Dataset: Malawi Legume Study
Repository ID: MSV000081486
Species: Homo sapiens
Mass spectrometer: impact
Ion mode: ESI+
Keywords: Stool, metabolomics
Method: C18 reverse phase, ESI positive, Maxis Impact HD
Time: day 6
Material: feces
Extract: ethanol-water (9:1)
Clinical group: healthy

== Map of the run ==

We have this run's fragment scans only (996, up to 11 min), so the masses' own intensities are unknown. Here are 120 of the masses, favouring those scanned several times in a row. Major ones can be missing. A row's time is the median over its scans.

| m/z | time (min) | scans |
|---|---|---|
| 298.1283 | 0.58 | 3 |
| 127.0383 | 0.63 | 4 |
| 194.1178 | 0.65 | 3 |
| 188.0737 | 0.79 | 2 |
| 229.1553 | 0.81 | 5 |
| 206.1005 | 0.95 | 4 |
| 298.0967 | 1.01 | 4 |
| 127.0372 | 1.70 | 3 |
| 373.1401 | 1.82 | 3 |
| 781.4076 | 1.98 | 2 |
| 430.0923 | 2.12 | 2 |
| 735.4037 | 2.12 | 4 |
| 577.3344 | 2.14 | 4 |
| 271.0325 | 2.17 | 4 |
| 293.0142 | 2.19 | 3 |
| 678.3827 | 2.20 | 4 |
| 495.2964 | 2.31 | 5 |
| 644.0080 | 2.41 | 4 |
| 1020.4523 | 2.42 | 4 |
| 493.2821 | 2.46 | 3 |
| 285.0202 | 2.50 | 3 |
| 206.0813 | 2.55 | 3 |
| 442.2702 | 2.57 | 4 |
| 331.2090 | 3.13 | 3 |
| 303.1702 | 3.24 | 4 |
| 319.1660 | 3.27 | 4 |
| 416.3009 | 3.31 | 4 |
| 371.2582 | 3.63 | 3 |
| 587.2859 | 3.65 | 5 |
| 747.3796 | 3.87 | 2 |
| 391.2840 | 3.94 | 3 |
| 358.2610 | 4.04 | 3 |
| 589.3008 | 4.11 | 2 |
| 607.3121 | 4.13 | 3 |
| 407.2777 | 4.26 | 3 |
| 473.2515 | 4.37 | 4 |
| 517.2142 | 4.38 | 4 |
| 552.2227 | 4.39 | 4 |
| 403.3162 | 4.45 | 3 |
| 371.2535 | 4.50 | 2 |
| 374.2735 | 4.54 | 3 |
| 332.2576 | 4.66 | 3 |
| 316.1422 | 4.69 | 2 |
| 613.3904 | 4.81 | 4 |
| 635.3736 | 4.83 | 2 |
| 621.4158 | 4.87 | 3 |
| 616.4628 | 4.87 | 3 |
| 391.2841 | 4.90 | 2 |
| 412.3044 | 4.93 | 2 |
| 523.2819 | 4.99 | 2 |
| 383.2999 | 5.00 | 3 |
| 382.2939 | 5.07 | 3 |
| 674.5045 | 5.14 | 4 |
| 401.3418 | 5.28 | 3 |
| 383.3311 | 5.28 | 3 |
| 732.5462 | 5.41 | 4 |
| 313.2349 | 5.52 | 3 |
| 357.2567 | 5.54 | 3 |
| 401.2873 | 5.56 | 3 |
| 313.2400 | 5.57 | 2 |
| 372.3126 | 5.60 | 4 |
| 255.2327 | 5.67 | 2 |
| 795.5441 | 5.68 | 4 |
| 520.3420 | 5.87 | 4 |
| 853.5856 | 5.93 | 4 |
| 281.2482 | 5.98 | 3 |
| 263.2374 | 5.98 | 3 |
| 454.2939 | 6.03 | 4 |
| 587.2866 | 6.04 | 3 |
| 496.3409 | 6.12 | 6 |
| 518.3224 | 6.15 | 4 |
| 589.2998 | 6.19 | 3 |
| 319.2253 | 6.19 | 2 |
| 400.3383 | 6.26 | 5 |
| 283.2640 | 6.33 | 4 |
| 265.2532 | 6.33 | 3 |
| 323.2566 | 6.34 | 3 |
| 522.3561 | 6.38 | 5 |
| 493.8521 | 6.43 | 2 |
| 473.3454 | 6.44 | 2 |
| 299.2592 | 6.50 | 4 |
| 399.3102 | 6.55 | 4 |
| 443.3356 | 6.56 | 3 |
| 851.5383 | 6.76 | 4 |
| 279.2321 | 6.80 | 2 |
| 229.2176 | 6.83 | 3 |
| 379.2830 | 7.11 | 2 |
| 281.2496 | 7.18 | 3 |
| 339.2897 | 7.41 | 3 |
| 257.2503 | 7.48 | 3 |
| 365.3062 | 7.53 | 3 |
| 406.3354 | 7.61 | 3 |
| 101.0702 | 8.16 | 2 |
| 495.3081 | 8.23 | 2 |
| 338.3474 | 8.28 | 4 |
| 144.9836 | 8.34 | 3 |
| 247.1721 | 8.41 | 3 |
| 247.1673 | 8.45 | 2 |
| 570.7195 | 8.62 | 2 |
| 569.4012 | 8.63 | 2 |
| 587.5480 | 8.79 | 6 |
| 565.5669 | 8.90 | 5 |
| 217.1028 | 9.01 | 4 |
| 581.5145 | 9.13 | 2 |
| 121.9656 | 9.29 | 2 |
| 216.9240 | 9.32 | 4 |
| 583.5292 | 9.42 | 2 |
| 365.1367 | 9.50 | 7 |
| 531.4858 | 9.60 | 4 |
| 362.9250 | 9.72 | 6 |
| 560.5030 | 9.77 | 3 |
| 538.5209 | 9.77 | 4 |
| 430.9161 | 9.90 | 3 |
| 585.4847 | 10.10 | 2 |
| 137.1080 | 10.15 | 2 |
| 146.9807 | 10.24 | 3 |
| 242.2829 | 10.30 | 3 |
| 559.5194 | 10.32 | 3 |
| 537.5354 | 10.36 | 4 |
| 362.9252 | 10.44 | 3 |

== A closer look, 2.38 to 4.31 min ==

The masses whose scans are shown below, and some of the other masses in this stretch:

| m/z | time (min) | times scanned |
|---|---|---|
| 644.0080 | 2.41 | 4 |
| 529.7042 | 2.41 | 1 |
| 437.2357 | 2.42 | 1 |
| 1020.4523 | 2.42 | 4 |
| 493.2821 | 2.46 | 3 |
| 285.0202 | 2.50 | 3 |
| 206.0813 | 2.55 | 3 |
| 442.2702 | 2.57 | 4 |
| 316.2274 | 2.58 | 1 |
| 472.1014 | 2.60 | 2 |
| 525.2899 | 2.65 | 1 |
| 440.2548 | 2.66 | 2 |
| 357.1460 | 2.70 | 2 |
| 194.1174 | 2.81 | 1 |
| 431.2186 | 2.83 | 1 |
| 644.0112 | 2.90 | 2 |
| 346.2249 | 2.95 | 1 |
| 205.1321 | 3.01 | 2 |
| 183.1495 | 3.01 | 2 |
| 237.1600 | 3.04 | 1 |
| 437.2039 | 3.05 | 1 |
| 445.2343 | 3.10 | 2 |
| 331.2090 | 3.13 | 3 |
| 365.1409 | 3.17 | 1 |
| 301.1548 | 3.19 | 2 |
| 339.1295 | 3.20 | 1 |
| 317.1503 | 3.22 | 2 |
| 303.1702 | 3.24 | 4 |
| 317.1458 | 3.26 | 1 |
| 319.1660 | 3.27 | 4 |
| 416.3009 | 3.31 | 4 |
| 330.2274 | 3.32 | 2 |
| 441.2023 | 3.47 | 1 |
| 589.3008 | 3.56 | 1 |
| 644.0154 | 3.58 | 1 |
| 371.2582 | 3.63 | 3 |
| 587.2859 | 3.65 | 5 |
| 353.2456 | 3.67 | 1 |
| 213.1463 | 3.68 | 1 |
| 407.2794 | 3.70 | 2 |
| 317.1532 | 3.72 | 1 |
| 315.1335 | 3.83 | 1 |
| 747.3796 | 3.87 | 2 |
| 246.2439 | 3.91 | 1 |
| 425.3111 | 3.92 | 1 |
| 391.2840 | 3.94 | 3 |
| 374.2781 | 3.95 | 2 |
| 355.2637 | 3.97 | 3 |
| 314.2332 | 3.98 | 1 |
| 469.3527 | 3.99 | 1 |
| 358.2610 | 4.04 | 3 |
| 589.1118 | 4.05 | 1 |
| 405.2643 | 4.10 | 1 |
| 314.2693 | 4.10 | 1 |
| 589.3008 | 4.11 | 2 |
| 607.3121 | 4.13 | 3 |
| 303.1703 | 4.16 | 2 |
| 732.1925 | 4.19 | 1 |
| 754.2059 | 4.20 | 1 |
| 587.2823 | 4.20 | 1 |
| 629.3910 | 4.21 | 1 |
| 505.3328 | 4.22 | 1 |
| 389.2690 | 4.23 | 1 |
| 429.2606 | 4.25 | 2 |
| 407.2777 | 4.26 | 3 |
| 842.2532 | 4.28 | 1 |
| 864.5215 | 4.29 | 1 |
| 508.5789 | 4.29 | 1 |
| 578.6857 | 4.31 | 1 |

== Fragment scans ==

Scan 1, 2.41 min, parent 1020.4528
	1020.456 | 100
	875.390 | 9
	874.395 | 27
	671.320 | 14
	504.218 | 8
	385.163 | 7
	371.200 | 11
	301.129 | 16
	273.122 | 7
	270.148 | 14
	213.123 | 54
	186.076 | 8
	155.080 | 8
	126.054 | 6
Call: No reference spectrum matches. No formula scored well. Mass differences fit C6H10O4 to 874.395.

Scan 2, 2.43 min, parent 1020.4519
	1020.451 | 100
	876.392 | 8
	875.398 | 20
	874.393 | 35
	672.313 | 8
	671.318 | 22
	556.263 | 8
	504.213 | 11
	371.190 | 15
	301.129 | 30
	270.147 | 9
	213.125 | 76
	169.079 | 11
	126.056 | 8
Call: Best ion formula, uncertain: C45H66N9O18+. Confidence 0.52.
Peaks: 126.056 C6H8NO2+; 213.125 C10H17N2O3+; 1020.451 precursor

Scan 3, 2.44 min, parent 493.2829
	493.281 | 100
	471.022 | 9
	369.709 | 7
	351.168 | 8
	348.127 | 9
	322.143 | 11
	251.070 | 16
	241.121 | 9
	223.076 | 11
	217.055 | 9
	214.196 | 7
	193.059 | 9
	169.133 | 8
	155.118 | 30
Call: Composition C28H37N4O4+; not identified further. This scan alone may not settle the call.

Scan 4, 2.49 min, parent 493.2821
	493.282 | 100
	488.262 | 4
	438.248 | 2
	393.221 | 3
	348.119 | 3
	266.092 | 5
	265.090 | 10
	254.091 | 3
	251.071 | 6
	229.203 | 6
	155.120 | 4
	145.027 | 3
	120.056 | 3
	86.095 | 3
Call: [M+H]+ of C28H36N4O4; a weak lead is O=C1C2c3cc(ccc3OC2c2ccc(O)cc2)C2CC(O)=NCCCN1CCCCNCCCN2 or something close to it. Confidence 0.51. Class: 2-arylbenzofuran flavonoids. This scan alone may not settle the call.
Chance of each structure for C28H36N4O4 [M+H]+: O=C1C2c3cc(ccc3OC2c2ccc(O)cc2)C2CC(O)=NCCCN1CCCCNCCCN2 30%; O=C1CC2NCCCCNCCCN(CCCN1)C(=O)C1c3cc2ccc3OC1c1ccc(O)cc1 7%; O=C1CC2NCCCNCCCCN(CCCN1)C(=O)C=Cc1ccc(O)c(c1)Oc1ccc2cc1 6%; O=C1CC2NCCCNCCCCN(CCCN1)C(=O)C1c3c(cccc32)OC1c1ccc(O)cc1 5%; other 52%
Peaks: 120.056 C6H6N3+; 229.203 C11H25N4O+; 251.071 C16H11O3+; 254.091 C14H12N3O2+; 493.282 precursor

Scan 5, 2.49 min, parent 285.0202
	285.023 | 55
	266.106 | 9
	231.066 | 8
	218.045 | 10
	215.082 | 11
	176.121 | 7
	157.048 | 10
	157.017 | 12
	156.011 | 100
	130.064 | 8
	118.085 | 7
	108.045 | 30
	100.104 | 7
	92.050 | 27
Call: Tentatively Sulfachloropyridazine, Nc1ccc(S(=O)(=O)Nc2ccc(Cl)nn2)cc1 (C10H9ClN4O2S, [M+H]+). Confidence 0.56. Class: Benzene and substituted derivatives.
Chance of each structure for C10H9ClN4O2S [M+H]+: Sulfachloropyridazine, Nc1ccc(S(=O)(=O)Nc2ccc(Cl)nn2)cc1 56%; Sulfaclozine, Nc1ccc(S(=O)(=O)Nc2cncc(Cl)n2)cc1 33%; sulfachlorpyrazine, Nc1ccc(S(=O)(=O)Nc2cnc(Cl)cn2)cc1 5%; other 6%
Peaks: 92.050 C6H6N+; 108.045 C6H6NO+; 130.064 C9H8N+; 156.011 C6H6NO2S+; 285.023 precursor

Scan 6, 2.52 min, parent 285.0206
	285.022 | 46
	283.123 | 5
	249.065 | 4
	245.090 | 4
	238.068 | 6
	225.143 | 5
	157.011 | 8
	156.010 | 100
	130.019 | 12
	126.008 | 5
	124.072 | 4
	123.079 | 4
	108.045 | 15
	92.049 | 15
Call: Likely Sulfachloropyridazine, Nc1ccc(S(=O)(=O)Nc2ccc(Cl)nn2)cc1 (C10H9ClN4O2S, [M+H]+). Confidence 0.84. Class: Benzene and substituted derivatives.
Chance of each structure for C10H9ClN4O2S [M+H]+: Sulfachloropyridazine, Nc1ccc(S(=O)(=O)Nc2ccc(Cl)nn2)cc1 84%; Sulfaclozine, Nc1ccc(S(=O)(=O)Nc2cncc(Cl)n2)cc1 4%; other 12%
Peaks: 92.049 C6H6N+; 108.045 C6H6NO+; 285.022 precursor

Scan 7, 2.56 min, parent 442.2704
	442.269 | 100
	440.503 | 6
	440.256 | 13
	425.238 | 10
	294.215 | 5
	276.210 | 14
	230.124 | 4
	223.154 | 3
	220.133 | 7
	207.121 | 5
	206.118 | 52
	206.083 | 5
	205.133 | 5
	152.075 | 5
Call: Best ion formula, uncertain: C25H36N3O4+. Confidence 0.55.
Peaks: 205.133 C12H17N2O+; 206.083 C11H12NO3+; 206.118 C12H16NO2+; 220.133 C13H18NO2+; 442.269 precursor

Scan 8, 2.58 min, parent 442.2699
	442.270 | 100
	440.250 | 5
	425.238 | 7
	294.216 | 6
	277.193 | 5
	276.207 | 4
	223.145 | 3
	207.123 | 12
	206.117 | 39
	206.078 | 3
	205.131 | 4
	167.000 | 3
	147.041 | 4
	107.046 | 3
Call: Likely formula C25H35N3O4 ([M+H]+, ion C25H36N3O4+). Confidence 0.81. Class: Phenols.
Chance of each structure for C25H35N3O4 [M+H]+: NCCCCN(CCCNC(=O)CCc1ccc(O)cc1)C(=O)CCc1ccc(O)cc1 (in silico) 11%; O=C(CCc1ccc(O)cc1)NCCCCNCCCNC(=O)CCc1ccc(O)cc1 (in silico) 5%; other 84%
Peaks: 107.046 C2H7N2O3+; 147.041 C4H7N2O4+; 206.117 C12H16NO2+; 223.145 C12H19N2O2+; 276.207 C16H26N3O+; 277.193 C16H25N2O2+; 294.216 C16H28N3O2+; 442.270 precursor

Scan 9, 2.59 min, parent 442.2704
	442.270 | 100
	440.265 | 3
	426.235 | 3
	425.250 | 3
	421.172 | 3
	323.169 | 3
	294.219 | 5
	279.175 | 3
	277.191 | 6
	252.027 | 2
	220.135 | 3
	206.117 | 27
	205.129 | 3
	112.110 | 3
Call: Best ion formula, uncertain: C25H36N3O4+. This scan alone may not settle the call. Confidence 0.79.
Peaks: 206.117 C12H16NO2+; 220.135 C13H18NO2+; 277.191 C16H25N2O2+; 279.175 C20H23O+

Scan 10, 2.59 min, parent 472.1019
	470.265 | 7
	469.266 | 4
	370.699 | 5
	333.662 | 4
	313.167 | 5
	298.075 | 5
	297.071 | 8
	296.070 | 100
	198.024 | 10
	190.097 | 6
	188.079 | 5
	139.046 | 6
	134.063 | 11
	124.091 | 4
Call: Likely formula C18H21N3O10S ([M+H]+, ion C18H22N3O10S+). This scan alone may not settle the call. Confidence 0.86.
Chance of each structure for C18H21N3O10S [M+H]+: CC(=O)Nc1ccc(S(=O)(=O)N(c2cc(C)on2)C2OC(C(=O)O)C(O)C(O)C2O)cc1 (in silico) 15%; CC(=O)Nc1ccc(S(=O)(=O)Nc2cc(CC3OC(C(=O)O)C(O)C(O)C3O)on2)cc1 (in silico) 3%; other 82%
Peaks: 134.063 C5H12NOS+; 190.097 C10H12N3O+; 198.024 C4H8NO8+; 296.070 C12H14N3O4S+

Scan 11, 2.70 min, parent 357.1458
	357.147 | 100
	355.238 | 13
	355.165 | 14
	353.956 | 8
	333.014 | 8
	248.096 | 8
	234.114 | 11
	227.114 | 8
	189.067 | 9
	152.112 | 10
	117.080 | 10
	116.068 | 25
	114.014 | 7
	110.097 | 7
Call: Best ion formula, uncertain: C19H21N2O5+. This scan alone may not settle the call.

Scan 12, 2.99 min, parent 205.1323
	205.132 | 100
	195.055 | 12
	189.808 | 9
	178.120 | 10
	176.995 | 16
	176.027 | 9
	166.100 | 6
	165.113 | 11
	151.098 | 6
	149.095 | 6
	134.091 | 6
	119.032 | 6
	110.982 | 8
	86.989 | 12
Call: Best ion formula, uncertain: C10H18N2NaO+. This scan alone may not settle the call.

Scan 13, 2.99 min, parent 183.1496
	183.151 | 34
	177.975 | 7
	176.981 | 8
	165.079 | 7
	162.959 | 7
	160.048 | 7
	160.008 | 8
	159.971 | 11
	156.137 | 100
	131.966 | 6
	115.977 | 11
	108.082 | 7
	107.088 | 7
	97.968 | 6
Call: Likely formula C10H18N2O ([M+H]+, ion C10H19N2O+). This scan alone may not settle the call. Confidence 0.86.
Peaks: 108.082 C7H10N+ loss of C3H9NO; 156.137 C9H18NO+ loss of HCN; 183.151 precursor

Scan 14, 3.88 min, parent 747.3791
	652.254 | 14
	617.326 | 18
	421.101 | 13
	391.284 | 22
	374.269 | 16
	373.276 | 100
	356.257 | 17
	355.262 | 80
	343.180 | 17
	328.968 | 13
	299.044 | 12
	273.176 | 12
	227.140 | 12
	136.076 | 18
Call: Likely formula C36H58O16 ([M+H]+, ion C36H59O16+). Confidence 0.71. Class: Steroids and steroid derivatives. This scan alone may not settle the call.
Peaks: 355.262 C24H35O2+; 373.276 C24H37O3+; 391.284 C24H39O4+; 421.101 C16H21O13+

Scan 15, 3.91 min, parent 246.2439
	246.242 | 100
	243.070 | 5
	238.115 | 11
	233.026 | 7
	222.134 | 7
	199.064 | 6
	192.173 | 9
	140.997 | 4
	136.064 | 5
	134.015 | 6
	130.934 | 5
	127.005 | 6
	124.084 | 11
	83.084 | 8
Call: Best ion formula, uncertain: C14H32NO2+. This scan alone may not settle the call.

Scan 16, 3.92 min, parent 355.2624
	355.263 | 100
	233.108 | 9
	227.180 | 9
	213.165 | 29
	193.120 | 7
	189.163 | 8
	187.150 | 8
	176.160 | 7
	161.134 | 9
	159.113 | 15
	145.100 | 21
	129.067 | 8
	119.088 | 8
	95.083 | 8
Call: Composition C24H35O2+; not identified further. Possibly formed in the source.

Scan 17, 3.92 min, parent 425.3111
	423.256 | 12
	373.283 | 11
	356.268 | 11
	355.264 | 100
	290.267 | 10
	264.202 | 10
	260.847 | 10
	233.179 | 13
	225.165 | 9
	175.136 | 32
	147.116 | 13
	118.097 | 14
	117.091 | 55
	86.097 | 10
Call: Composition C21H45O8+; not identified further. This scan alone may not settle the call. Some main peaks are unassigned, so the spectrum may be mixed.

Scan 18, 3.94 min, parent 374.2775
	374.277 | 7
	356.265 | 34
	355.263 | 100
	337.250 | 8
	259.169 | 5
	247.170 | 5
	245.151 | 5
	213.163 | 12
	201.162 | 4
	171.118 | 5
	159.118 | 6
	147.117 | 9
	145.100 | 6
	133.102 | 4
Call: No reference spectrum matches. No formula scored well. Small ions: 159.118 C12H15+, 147.117 C11H15+.

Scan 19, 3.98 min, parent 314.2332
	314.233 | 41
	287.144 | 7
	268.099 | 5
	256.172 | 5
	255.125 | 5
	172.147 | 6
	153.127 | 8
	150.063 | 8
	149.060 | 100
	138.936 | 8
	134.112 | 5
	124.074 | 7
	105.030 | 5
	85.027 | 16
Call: Composition C17H32NO4+; not identified further. Confidence 0.93. Class: Fatty Acyls. This scan alone may not settle the call.
Peaks: 149.060 C9H9O2+; 153.127 C10H17O+; 314.233 precursor

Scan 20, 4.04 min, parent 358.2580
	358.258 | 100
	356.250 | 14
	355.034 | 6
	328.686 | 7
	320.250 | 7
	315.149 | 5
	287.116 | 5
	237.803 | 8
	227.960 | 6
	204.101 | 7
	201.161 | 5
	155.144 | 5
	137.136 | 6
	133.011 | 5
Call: Best ion formula, uncertain: C19H36NO5+. This scan alone may not settle the call.

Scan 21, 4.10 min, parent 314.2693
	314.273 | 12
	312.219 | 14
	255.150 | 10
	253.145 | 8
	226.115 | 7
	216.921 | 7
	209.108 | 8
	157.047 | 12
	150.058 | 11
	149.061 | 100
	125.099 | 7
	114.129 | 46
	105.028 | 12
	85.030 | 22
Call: Likely formula C18H35NO3 ([M+H]+, ion C18H36NO3+).

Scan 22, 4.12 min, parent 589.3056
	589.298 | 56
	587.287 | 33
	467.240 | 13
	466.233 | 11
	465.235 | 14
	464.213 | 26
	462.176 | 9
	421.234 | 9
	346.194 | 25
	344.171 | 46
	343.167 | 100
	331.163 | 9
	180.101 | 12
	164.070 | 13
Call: Likely formula C33H40N4O6 ([M+H]+, ion C33H41N4O6+). Confidence 0.70. Class: Tetrapyrroles and derivatives.
Chance of each structure for C33H40N4O6 [M+H]+: C=CC1=C(C)C(CC2=NC(=Cc3[nH]c(CC4NC(=O)C(C)=C4CC)c(C)c3CCC(=O)O)C(CCC(=O)O)=C2C)NC1=O 43%; C=CC1=C(C)C(=O)NC1CC1=NC(=Cc2[nH]c(CC3NC(=O)C(CC)=C3C)c(C)c2CCC(=O)O)C(CCC(=O)O)=C1C 4%; other 53%
Peaks: 164.070 C9H10NO2+; 346.194 C22H24N3O+; 421.234 C22H33N2O6+; 466.233 C26H32N3O5+; 467.240 C28H35O6+; 589.298 precursor

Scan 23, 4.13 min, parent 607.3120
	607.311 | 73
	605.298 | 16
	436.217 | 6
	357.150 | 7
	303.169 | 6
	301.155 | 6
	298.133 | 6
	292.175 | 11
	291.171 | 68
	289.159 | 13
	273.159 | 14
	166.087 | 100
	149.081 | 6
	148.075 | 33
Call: Best ion formula, uncertain: C33H43N4O7+. Confidence 0.88. Class: Tetrapyrroles and derivatives.
Peaks: 148.075 C9H10NO+; 166.087 C9H12NO2+; 273.159 C16H21N2O2+; 289.159 C21H21O+; 291.171 C16H23N2O3+; 298.133 C20H16N3+; 301.155 C17H21N2O3+; 357.150 C24H21O3+; 607.311 precursor

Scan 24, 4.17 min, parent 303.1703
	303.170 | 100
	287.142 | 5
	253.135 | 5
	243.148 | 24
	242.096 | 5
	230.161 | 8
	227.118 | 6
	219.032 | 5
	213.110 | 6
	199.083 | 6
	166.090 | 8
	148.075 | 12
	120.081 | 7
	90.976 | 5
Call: Best ion formula, uncertain: C17H23N2O3+.

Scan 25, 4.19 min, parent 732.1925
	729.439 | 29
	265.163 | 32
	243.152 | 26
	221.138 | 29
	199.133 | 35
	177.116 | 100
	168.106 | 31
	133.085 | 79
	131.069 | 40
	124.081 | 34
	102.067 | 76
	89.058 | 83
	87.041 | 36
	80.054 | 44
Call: Best ion formula, uncertain: C37H34NO15+.

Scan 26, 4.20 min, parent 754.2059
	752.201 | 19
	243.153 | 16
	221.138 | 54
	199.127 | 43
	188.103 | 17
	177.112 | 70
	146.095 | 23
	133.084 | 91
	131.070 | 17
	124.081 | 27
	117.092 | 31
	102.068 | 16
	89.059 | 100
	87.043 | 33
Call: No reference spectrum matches. No formula scored well. Small ions: 117.092 C6H13O2+, 89.059 C4H9O2+, 87.043 C4H7O2+. Commonly read as 89.059 (polyethylene glycol unit), though other structures fit.

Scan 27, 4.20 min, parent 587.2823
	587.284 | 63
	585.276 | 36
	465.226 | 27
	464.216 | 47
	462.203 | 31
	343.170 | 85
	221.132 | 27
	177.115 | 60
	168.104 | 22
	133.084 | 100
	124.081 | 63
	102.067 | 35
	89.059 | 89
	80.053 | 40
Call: Likely formula C33H38N4O6 ([M+H]+, ion C33H39N4O6+). This scan alone may not settle the call. Confidence 0.77.
Chance of each structure for C33H38N4O6 [M+H]+: C=CC1=C(C)C(Cc2[nH]c(C=c3[nH]c(=CC4=NC(=O)C(C)C4=CC)c(C)c3CCC(=O)O)c(CCC(=O)O)c2C)NC1=O 33%; other 67%
Peaks: 102.067 C3H8N3O+; 221.132 C17H17+; 343.170 C24H23O2+; 464.216 C26H30N3O5+; 587.284 precursor

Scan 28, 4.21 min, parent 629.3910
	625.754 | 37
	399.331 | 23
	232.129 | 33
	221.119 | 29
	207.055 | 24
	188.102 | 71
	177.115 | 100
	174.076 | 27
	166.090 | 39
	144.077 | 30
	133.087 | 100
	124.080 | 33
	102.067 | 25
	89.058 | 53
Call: Composition C33H57O11+; not identified further. This scan alone may not settle the call. Some main peaks are unassigned, so the spectrum may be mixed.

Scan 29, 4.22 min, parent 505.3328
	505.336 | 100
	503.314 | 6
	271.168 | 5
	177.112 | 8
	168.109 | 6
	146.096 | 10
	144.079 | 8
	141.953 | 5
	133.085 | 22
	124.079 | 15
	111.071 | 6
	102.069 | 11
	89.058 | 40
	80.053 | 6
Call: Best ion formula, uncertain: C29H46NO6+. What was isolated is the M+1 isotope of that ion. Confidence 0.58.

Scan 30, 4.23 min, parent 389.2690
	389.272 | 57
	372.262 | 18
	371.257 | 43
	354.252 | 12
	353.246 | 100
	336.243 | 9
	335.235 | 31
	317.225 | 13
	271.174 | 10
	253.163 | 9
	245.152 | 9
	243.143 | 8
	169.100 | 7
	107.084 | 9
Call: Tentatively 7-Ketodeoxycholic acid, CC(CCC(=O)O)C1CCC2C3C(=O)CC4CC(O)CCC4(C)C3CC(O)C12C (C24H38O5, [M+H-H2O]+). Confidence 0.69. Class: Steroids and steroid derivatives.
Chance of each structure: 7-Ketodeoxycholic acid, CC(CCC(=O)O)C1CCC2C3C(=O)CC4CC(O)CCC4(C)C3CC(O)C12C as [M+H-H2O]+ 69%; CC(CCC(=O)O)C1CCC2C3=CCC4CC(O)CCC4(C)C3=CC(O)C21C as [M+H]+ 4%; other 27%
Peaks: 317.225 C24H29+; 335.235 C24H31O+ loss of 3 H2O; 353.246 C24H33O2+ loss of 2 H2O; 371.257 C24H35O3+ loss of H2O; 389.272 precursor

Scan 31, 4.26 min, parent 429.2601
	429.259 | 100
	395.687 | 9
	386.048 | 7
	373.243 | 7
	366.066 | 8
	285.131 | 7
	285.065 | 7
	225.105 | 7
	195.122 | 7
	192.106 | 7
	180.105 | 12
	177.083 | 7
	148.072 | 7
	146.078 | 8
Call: Best ion formula, uncertain: C24H38NaO5+. This scan alone may not settle the call.

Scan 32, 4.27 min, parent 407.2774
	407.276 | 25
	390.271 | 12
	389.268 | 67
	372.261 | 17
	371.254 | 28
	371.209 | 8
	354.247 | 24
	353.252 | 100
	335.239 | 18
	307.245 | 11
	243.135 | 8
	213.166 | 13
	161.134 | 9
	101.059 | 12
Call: Elutes with scan 30, and the two masses fit one molecule, C24H38O5, as [M+H-H2O]+ there and [M+H]+ here. The ion is then C24H39O5+.

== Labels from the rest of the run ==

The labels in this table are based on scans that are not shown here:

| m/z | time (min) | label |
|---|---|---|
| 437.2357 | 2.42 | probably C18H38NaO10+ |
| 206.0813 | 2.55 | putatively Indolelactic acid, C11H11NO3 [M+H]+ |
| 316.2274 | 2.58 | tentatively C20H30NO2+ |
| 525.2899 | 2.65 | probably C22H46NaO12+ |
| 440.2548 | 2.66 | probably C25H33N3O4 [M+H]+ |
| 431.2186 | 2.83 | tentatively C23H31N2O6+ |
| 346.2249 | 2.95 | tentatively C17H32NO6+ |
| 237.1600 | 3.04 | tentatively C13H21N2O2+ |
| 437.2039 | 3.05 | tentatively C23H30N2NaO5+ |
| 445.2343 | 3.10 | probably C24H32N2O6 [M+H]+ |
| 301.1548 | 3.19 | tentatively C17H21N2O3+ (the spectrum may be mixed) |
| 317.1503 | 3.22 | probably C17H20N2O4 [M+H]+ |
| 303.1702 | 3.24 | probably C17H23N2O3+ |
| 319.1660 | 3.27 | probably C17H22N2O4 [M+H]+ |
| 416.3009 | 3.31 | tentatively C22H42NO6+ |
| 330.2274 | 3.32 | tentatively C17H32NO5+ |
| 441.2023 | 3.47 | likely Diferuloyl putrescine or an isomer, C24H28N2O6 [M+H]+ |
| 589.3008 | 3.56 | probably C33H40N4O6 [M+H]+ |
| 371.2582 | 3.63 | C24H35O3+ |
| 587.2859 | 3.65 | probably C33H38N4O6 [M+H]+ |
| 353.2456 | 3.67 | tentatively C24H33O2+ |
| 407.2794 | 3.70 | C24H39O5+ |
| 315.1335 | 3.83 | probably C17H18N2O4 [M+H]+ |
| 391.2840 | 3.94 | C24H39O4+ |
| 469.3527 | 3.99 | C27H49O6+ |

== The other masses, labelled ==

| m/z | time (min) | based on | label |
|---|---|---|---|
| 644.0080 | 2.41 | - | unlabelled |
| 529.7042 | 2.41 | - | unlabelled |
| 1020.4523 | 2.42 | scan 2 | tentatively C45H66N9O18+ |
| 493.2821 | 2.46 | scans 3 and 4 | tentatively O=C1C2c3cc(ccc3OC2c2ccc(O)cc2)C2CC(O)=NCCCN1CCCCNCCCN2 or an isomer, C28H36N4O4 [M+H]+ |
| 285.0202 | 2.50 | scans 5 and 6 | likely Sulfachloropyridazine, C10H9ClN4O2S [M+H]+, often an added standard |
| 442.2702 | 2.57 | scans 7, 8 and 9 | probably C25H35N3O4 [M+H]+ |
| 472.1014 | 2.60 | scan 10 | probably C18H21N3O10S [M+H]+ |
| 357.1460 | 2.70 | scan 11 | tentatively C19H21N2O5+ |
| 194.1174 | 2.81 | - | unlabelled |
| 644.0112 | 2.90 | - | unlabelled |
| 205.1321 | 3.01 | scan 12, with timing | probably [M+Na]+ of the molecule that gives 183.1495 (C10H18N2O) |
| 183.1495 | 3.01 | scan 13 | probably C10H18N2O [M+H]+ |
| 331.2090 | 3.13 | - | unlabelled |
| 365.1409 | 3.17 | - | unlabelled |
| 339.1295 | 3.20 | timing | probably [M+Na]+ of the molecule that gives 317.1503 (C17H20N2O4) |
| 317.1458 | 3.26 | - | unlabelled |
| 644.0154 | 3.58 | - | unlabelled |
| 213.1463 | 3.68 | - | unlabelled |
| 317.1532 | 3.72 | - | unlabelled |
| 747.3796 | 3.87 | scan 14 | probably C36H58O16 [M+H]+ |
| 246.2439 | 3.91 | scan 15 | tentatively C14H32NO2+ |
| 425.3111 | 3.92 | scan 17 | probably C21H45O8+ (the spectrum may be mixed) |
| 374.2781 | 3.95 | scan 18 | unlabelled |
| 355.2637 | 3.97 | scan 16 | probably C24H35O2+ |
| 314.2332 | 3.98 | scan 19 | probably C17H32NO4+ |
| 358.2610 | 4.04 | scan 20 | tentatively C19H36NO5+ |
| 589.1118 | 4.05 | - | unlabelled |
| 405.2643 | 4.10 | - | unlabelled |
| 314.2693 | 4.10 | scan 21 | probably C18H35NO3 [M+H]+ |
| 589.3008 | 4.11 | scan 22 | probably C33H40N4O6 [M+H]+ |
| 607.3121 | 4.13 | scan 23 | tentatively C33H43N4O7+ |
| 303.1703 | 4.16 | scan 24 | tentatively C17H23N2O3+ |
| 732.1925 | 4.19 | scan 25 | tentatively C37H34NO15+ |
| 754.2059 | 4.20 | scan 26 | unlabelled |
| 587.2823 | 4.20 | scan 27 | probably C33H38N4O6 [M+H]+ |
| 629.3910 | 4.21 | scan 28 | probably C33H57O11+ (the spectrum may be mixed) |
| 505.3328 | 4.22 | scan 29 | perhaps an isotope peak of C29H46NO6+ |
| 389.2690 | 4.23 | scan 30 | tentatively 7-Ketodeoxycholic acid, C24H38O5 [M+H-H2O]+ |
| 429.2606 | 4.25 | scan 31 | tentatively C24H38NaO5+ |
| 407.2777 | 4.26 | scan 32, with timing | probably [M+H]+ of the molecule that gives 389.2690 (tentatively 7-Ketodeoxycholic acid) |
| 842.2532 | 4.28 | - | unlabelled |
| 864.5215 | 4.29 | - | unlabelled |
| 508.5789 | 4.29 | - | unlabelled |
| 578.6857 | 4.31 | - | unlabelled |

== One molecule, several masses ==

- At 3.01 min, 2 masses probably come from one molecule, C10H18N2O: 183.1495 [M+H]+ and 205.1321 [M+Na]+.
- At 3.22 min, 2 masses probably come from one molecule, C17H20N2O4: 317.1503 [M+H]+ and 339.1295 [M+Na]+.
- At 4.23 min, 2 masses probably come from one molecule, tentatively 7-Ketodeoxycholic acid (C24H38O5): 389.2690 [M+H-H2O]+ and 407.2777 [M+H]+.